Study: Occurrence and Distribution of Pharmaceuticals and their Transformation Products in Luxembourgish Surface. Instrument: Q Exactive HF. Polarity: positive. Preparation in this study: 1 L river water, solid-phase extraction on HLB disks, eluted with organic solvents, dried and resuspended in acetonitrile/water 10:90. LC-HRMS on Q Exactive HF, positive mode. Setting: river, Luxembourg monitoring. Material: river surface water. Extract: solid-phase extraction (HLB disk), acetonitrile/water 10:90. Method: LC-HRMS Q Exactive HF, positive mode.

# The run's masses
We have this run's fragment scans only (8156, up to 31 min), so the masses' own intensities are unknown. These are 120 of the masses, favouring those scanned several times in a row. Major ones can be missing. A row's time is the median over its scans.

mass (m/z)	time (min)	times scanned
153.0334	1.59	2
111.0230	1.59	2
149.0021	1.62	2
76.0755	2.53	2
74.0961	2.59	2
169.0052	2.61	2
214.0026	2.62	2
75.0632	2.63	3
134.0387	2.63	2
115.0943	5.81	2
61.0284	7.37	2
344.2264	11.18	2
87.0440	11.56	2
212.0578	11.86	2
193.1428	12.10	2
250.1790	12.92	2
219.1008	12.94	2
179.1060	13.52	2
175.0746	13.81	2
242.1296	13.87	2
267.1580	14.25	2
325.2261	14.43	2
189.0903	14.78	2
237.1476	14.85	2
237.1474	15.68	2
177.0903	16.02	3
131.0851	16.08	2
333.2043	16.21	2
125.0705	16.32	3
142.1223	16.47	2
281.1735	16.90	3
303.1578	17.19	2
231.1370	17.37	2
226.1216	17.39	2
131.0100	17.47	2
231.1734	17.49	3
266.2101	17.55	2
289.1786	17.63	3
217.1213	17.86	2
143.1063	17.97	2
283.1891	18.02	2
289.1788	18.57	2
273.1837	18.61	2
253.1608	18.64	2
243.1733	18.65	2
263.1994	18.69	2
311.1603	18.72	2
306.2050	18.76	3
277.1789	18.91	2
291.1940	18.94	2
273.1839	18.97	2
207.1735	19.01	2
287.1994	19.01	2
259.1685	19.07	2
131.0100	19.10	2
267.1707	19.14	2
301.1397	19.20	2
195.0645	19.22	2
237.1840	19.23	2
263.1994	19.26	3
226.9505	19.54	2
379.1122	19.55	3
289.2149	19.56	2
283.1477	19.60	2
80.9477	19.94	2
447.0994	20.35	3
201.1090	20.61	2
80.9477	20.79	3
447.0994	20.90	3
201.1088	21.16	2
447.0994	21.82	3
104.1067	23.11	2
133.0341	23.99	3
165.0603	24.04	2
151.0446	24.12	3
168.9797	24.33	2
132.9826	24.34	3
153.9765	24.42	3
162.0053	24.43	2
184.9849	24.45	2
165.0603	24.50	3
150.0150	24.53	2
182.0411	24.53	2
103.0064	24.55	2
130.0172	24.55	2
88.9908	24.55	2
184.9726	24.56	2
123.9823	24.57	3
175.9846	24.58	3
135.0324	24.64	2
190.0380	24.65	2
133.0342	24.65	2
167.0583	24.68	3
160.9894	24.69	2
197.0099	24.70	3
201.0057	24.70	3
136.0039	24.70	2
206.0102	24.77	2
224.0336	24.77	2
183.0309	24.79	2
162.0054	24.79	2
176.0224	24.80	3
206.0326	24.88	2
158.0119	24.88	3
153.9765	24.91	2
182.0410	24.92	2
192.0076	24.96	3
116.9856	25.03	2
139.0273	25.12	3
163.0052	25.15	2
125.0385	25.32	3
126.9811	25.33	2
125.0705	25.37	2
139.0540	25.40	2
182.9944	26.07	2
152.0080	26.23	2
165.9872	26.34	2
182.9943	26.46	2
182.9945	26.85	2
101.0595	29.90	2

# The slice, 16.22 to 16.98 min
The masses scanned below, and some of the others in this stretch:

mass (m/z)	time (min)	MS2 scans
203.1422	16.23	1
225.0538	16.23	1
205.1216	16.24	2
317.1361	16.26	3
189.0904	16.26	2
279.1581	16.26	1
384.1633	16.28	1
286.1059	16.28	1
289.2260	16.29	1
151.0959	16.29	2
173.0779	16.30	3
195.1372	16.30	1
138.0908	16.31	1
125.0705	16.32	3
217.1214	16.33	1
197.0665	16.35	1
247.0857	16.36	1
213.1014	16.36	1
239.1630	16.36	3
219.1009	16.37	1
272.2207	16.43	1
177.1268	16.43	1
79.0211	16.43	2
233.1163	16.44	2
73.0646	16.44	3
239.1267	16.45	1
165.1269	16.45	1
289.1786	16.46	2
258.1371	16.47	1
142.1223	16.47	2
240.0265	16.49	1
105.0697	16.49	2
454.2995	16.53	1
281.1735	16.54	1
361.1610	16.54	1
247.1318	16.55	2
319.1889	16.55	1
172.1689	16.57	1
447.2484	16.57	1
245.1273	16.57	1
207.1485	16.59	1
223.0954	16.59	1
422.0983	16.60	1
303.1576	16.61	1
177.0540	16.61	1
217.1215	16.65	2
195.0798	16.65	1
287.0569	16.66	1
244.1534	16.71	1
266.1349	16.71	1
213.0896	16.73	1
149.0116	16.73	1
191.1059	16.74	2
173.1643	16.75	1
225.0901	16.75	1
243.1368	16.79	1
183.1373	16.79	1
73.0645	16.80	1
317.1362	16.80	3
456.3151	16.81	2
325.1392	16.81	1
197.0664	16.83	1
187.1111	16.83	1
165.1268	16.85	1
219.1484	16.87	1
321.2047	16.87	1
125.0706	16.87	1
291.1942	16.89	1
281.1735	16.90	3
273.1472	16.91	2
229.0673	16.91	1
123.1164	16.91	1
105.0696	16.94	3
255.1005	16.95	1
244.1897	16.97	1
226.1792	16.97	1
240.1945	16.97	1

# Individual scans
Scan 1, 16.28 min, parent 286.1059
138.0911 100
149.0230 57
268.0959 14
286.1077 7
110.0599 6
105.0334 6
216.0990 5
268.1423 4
Likely formula C16H15NO4 ([M+H]+, ion C16H16NO4+).
Fragment ions: 286.1077 = C16H16NO4+ precursor; 268.0959 = C16H14NO3+; 149.0230 = C8H5O3+; 138.0911 = C8H12NO+; 110.0599 = C6H8NO+; 105.0334 = C7H5O+

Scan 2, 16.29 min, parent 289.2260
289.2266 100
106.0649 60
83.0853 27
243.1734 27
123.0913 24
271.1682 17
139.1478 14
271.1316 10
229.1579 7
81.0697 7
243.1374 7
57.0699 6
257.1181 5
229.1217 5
Best ion formula, uncertain: C18H29N2O+.
Possible structures for C18H28N2O [M+H]+ (probability): CC1CCC(C(C)C)C(C(=O)NCCc2ccccn2)C1 0.43; other 0.57
Fragment ions: 289.2266 = C18H29N2O+ precursor; 243.1734 = C17H23O+; 229.1579 = C16H21O+; 139.1478 = C10H19+; 123.0913 = C7H11N2+; 106.0649 = C7H8N+; 83.0853 = C6H11+; 81.0697 = C6H9+; 57.0699 = C4H9+

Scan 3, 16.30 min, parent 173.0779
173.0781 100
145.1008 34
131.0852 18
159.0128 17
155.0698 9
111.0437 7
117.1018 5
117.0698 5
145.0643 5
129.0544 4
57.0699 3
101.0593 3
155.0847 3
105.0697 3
Best ion formula, uncertain: C6H14NaO4+. Another ion of the same compound would help confirm this.

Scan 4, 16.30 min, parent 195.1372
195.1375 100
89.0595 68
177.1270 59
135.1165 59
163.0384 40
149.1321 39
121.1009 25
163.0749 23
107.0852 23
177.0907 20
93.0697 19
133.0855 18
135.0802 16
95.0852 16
Likely formula C12H18O2 ([M+H]+, ion C12H19O2+).
Fragment ions: 195.1375 = C12H19O2+ precursor; 177.1270 = C12H17O+; 149.1321 = C11H17+; 135.1165 = C10H15+; 135.0802 = C9H11O+; 121.1009 = C9H13+; 107.0852 = C8H11+; 95.0852 = C7H11+; 93.0697 = C7H9+

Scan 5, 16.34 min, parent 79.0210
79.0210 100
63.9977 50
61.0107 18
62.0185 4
Best structure, with high confidence: Dimethyl sulfoxide, C[S+](C)[O-] (C2H6OS, [M+H]+).
Possible structures for C2H6OS [M+H]+ (probability): Dimethyl sulfoxide, C[S+](C)[O-] 0.90; other 0.10
Fragment ions: 79.0210 = C2H7OS+ precursor; 61.0107 = C2H5S+

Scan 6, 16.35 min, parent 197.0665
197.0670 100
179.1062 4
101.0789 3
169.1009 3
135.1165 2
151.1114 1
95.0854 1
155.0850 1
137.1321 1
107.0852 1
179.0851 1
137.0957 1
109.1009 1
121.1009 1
No confident match or formula.

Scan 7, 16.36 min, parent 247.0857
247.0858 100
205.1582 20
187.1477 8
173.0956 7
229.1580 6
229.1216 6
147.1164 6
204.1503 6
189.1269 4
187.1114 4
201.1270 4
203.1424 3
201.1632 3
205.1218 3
Unknown.

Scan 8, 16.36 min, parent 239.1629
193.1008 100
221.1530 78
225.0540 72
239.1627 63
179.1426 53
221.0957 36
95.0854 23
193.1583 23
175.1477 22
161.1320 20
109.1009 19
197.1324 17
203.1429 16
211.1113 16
Likely formula C14H22O3 ([M+H]+, ion C14H23O3+).
Fragment ions: 239.1627 = C14H23O3+ precursor; 221.1530 = C14H21O2+; 203.1429 = C14H19O+; 193.1583 = C13H21O+; 179.1426 = C12H19O+; 175.1477 = C13H19+; 161.1320 = C12H17+; 109.1009 = C8H13+; 95.0854 = C7H11+

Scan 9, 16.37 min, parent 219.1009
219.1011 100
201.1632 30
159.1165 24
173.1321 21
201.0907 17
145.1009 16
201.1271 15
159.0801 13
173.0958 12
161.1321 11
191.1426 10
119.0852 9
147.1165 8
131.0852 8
Ion formula C13H15O3+; adduct and structure open.
Fragment ions: 219.1011 = C13H15O3+ precursor; 201.0907 = C13H13O2+; 173.0958 = C12H13O+; 159.0801 = C11H11O+; 147.1165 = C11H15+; 145.1009 = C11H13+; 131.0852 = C10H11+; 119.0852 = C9H11+

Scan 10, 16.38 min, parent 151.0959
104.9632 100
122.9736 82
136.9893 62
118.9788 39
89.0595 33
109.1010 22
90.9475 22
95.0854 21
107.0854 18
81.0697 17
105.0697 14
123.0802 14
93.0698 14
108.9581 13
Likely formula C6H14O4 ([M+H]+, ion C6H15O4+). Some main peaks are unassigned, so the spectrum may be mixed.

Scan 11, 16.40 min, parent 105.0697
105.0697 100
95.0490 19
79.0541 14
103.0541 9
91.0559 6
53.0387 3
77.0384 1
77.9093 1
Ion formula C8H9+; adduct and structure open. This scan alone may not settle the call.

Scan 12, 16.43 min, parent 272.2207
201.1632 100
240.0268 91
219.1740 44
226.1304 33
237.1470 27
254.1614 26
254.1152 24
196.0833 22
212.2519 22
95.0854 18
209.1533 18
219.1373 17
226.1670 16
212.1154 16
Ion formula C15H30NO3+; adduct and structure open.

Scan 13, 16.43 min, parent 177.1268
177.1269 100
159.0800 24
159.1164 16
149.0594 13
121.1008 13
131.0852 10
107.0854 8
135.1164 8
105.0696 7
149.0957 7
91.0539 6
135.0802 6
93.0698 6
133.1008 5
Ion formula C12H17O+; adduct and structure open.
Fragment ions: 177.1269 = C12H17O+ precursor; 159.1164 = C12H15+; 149.0957 = C10H13O+; 135.1164 = C10H15+; 135.0802 = C9H11O+; 133.1008 = C10H13+; 131.0852 = C10H11+; 121.1008 = C9H13+; 107.0854 = C8H11+; 105.0696 = C8H9+; 93.0698 = C7H9+; 91.0539 = C7H7+

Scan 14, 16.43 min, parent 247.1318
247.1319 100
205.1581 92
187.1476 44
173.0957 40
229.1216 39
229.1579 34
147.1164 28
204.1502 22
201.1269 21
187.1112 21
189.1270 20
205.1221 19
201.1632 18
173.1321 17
Ion formula C15H19O3+; adduct and structure open.
Fragment ions: 247.1319 = C15H19O3+ precursor; 229.1216 = C15H17O2+; 205.1221 = C13H17O2+; 201.1269 = C14H17O+; 189.1270 = C13H17O+; 187.1112 = C13H15O+; 173.1321 = C13H17+; 173.0957 = C12H13O+; 147.1164 = C11H15+

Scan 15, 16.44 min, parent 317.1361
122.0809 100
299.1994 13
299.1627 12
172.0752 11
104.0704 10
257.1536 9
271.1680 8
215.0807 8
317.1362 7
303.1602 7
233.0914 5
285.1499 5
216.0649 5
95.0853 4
Best ion formula, uncertain: C18H21O5+. This spectrum alone may not be enough to confirm it. Some main peaks are unassigned, so the spectrum may be mixed.

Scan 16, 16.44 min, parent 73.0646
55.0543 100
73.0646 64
Likely formula C4H8O ([M+H]+, ion C4H9O+).
Possible structures for C4H8O [M+H]+ (probability): Butanone, CCC(C)=O 0.47; 2-methylpropanal, CC(C)C=O 0.11; other 0.42
Fragment ions: 73.0646 = C4H9O+ precursor; 55.0543 = C4H7+

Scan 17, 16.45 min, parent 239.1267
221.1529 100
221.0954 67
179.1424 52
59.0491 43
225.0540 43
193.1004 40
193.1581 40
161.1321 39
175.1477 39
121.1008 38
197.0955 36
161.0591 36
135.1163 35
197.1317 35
Likely formula C13H18O4 ([M+H]+, ion C13H19O4+). This scan alone may not settle the call.
Fragment ions: 161.1321 = C12H17+; 161.0591 = C10H9O2+; 135.1163 = C10H15+; 121.1008 = C9H13+; 59.0491 = C3H7O+

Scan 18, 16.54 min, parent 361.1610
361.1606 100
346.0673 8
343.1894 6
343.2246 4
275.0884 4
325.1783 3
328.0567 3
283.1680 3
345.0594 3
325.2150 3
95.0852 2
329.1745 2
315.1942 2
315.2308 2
Best ion formula, uncertain: C18H26NaO6+. Another ion of the same compound would help confirm this.

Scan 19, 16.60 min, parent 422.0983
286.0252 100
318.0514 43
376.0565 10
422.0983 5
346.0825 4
[M+H]+ of O-Des[2-aminoethyl]-O-carboxymethyl dehydroamlodipine (C20H20ClNO7); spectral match. CCOC(=O)c1c(COCC(=O)O)nc(C)c(C(=O)OC)c1-c1ccccc1Cl.
Fragment ions: 422.0983 = C20H21ClNO7+ precursor; 376.0565 = C18H15ClNO6+; 346.0825 = C18H17ClNO4+ (piece *Cc1nc(C)c(C(=O)OC)c(-c2ccccc2Cl)c1C(=O)OCC); 318.0514 = C16H13ClNO4+; 286.0252 = C15H9ClNO3+

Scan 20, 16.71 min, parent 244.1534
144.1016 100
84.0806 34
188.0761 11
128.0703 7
C12H21NO4, seen as [M+H]+. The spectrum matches Icaridin acid, CCC(C)OC(=O)N1CCCCC1CC(=O)O (MSI level 2).
Fragment ions: 144.1016 = C7H14NO2+ (piece *N1CCCCC1CC(=O)O); 128.0703 = C6H10NO2+; 84.0806 = C5H10N+ tetrahydropyridinium (piperidine type)

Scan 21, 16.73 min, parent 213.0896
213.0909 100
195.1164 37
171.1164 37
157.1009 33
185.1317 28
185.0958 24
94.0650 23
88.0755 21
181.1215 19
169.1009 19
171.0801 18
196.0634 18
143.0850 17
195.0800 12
Best ion formula, uncertain: C14H13O2+. This spectrum alone may not be enough to confirm it.

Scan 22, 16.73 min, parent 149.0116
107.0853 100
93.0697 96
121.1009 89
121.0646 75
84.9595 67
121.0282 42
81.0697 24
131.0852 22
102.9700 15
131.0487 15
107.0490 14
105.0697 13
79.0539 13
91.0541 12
Precursor loses C2H6O to 102.9700.

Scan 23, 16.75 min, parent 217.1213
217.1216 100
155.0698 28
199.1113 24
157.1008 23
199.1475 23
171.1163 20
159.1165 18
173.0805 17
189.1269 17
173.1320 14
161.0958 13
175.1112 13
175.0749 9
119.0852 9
Ion formula C14H17O2+; adduct and structure open.
Fragment ions: 217.1216 = C14H17O2+ precursor; 199.1113 = C14H15O+; 189.1269 = C13H17O+; 175.1112 = C12H15O+; 175.0749 = C11H11O2+; 173.1320 = C13H17+; 171.1163 = C13H15+; 161.0958 = C11H13O+; 159.1165 = C12H15+; 157.1008 = C12H13+; 119.0852 = C9H11+

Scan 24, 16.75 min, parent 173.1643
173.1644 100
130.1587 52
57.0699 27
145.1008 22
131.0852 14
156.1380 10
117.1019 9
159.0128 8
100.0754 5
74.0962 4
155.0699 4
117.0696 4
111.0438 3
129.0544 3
Likely formula C9H20N2O ([M+H]+, ion C9H21N2O+).
Possible structures for C9H20N2O [M+H]+ (probability): 1,1-dibutylurea, CCCCN(CCCC)C(N)=O 0.21; other 0.79
Fragment ions: 173.1644 = C9H21N2O+ precursor; 156.1380 = C9H18NO+; 130.1587 = C8H20N+; 117.1019 = C5H13N2O+; 100.0754 = C5H10NO+; 74.0962 = C4H12N+; 57.0699 = C4H9+

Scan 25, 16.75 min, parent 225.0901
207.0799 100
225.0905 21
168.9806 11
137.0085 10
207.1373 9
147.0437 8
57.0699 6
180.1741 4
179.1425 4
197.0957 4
Likely formula C15H12O2 ([M+H]+, ion C15H13O2+).
Fragment ions: 225.0905 = C15H13O2+ precursor; 207.0799 = C15H11O+; 197.0957 = C14H13O+; 147.0437 = C9H7O2+

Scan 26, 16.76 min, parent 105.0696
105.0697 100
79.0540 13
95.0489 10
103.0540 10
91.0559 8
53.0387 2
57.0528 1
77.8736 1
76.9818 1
Ion formula C8H9+; adduct and structure open. This scan alone may not settle the call.

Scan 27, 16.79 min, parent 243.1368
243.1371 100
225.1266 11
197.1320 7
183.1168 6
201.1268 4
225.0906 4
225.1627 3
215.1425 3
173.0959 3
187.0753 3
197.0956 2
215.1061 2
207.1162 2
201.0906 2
Ion formula C16H19O2+; adduct and structure open.
Fragment ions: 243.1371 = C16H19O2+ precursor; 225.1266 = C16H17O+; 215.1425 = C15H19O+; 215.1061 = C14H15O2+; 207.1162 = C16H15+; 201.1268 = C14H17O+; 201.0906 = C13H13O2+; 197.1320 = C15H17+; 197.0956 = C14H13O+; 187.0753 = C12H11O2+; 183.1168 = C14H15+; 173.0959 = C12H13O+

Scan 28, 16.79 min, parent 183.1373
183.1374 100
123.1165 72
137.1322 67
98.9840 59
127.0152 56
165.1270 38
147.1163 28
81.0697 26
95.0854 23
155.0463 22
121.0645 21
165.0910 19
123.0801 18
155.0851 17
Likely formula C11H18O2 ([M+H]+, ion C11H19O2+).
Possible structures for C11H18O2 [M+H]+ (probability): 6-(3-hexenyl)tetrahydro-2H-pyran-2-one, CCC=CCCC1CCCC(=O)O1 0.15; 4-Hydroxy-4-methyl-7-decenoic acid gamma-lactone, CCC=CCCC1(C)CCC(=O)O1 0.06; other 0.79
Fragment ions: 183.1374 = C11H19O2+ precursor; 165.1270 = C11H17O+; 147.1163 = C11H15+; 137.1322 = C10H17+; 123.1165 = C9H15+; 123.0801 = C8H11O+; 121.0645 = C8H9O+; 95.0854 = C7H11+; 81.0697 = C6H9+

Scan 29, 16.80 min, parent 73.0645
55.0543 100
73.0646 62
Likely formula C4H8O ([M+H]+, ion C4H9O+). Likely class: Organooxygen compounds.
Possible structures for C4H8O [M+H]+ (probability): Butanone, CCC(C)=O 0.47; 2-methylpropanal, CC(C)C=O 0.11; other 0.42
Fragment ions: 73.0646 = C4H9O+ precursor; 55.0543 = C4H7+

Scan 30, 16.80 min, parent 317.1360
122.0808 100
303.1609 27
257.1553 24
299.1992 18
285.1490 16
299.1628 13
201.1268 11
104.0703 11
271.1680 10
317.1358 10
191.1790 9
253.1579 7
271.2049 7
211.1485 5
Best ion formula, uncertain: C16H22NaO5+. Another ion of the same compound would help confirm this. Some main peaks are unassigned, so the spectrum may be mixed.

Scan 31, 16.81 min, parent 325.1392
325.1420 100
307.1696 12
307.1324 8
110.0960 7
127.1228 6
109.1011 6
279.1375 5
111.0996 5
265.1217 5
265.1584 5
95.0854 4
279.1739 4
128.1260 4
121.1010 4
Best ion formula, uncertain: C18H22NaO4+. Another ion of the same compound would help confirm this.

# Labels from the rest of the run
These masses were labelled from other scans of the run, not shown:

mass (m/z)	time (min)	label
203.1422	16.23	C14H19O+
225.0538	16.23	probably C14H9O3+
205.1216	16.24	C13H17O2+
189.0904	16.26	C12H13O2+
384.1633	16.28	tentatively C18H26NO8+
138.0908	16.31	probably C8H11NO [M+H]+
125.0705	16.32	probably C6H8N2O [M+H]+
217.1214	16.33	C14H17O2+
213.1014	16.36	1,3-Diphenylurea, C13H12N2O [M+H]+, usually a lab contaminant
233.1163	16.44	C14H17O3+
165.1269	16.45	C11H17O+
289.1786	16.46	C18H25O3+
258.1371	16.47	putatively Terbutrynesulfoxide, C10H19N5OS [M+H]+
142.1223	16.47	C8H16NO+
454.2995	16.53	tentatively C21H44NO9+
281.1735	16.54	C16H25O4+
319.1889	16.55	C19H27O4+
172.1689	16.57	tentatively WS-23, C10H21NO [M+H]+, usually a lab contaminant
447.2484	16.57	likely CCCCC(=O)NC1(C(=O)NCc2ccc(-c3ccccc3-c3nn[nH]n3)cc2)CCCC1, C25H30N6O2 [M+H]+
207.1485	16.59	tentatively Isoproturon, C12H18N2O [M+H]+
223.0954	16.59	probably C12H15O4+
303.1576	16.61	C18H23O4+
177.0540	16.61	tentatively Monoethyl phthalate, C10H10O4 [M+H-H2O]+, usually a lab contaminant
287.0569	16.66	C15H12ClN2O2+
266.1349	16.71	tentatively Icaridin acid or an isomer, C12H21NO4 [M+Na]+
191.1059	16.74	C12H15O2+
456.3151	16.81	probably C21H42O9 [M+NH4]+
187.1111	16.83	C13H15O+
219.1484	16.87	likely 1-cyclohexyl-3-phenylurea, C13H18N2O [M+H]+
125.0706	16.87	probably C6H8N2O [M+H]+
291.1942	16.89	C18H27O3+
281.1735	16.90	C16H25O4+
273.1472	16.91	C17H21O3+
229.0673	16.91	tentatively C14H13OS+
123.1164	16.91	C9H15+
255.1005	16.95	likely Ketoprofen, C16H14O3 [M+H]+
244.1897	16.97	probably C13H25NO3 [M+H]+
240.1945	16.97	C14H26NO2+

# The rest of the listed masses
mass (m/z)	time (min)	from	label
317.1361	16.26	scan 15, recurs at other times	tentatively C18H21O5+ (the spectrum may be mixed) (perhaps background, or a peak's tail)
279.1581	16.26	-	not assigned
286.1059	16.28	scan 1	probably C16H15NO4 [M+H]+
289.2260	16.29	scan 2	tentatively C18H29N2O+
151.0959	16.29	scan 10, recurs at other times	probably C6H14O4 [M+H]+ (the spectrum may be mixed) (perhaps background, or a peak's tail)
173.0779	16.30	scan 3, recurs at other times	tentatively C6H14NaO4+ (perhaps background, or a peak's tail)
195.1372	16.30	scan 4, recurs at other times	probably C12H18O2 [M+H]+ (perhaps background, or a peak's tail)
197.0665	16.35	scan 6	not assigned
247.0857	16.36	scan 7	not assigned
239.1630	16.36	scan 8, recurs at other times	probably C14H22O3 [M+H]+ (perhaps background, or a peak's tail)
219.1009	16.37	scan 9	C13H15O3+
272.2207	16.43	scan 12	probably C15H30NO3+
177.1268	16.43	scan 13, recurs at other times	C12H17O+ (perhaps background, or a peak's tail)
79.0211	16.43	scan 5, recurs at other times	Dimethyl sulfoxide, C2H6OS [M+H]+, usually a lab contaminant (perhaps background, or a peak's tail)
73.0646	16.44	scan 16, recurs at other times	probably C4H8O [M+H]+ (perhaps background, or a peak's tail)
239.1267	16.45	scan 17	probably C13H18O4 [M+H]+
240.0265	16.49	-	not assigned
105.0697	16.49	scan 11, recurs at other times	probably C8H9+ (perhaps background, or a peak's tail)
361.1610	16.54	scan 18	tentatively C18H26NaO6+
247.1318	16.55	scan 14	C15H19O3+
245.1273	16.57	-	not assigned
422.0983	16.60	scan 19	putatively O-Des[2-aminoethyl]-O-carboxymethyl dehydroamlodipine, C20H20ClNO7 [M+H]+
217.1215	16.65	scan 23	C14H17O2+
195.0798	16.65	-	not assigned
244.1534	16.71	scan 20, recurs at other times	putatively Icaridin acid, C12H21NO4 [M+H]+ (perhaps background, or a peak's tail)
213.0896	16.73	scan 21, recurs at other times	tentatively C14H13O2+ (perhaps background, or a peak's tail)
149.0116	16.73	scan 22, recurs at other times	not assigned (perhaps background, or a peak's tail)
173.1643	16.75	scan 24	probably C9H20N2O [M+H]+
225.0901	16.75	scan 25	probably C15H12O2 [M+H]+
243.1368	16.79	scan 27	C16H19O2+
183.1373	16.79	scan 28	probably C11H18O2 [M+H]+
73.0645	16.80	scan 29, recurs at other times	probably C4H8O [M+H]+ (perhaps background, or a peak's tail)
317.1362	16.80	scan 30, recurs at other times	tentatively C16H22NaO5+ (the spectrum may be mixed) (perhaps background, or a peak's tail)
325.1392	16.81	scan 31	tentatively C18H22NaO4+
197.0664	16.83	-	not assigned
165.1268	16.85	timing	probably [M+H-H2O]+ of the molecule that gives 183.1373 (C11H18O2)
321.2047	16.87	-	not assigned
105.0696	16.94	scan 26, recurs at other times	probably C8H9+ (perhaps background, or a peak's tail)
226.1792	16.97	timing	probably [M+H-H2O]+ of the molecule that gives 244.1897 (C13H25NO3)

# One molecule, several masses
- At 16.79 min, 2 masses probably come from one molecule, C11H18O2: 183.1373 [M+H]+ and 165.1268 [M+H-H2O]+.
- At 16.97 min, 2 masses probably come from one molecule, C13H25NO3: 244.1897 [M+H]+ and 226.1792 [M+H-H2O]+.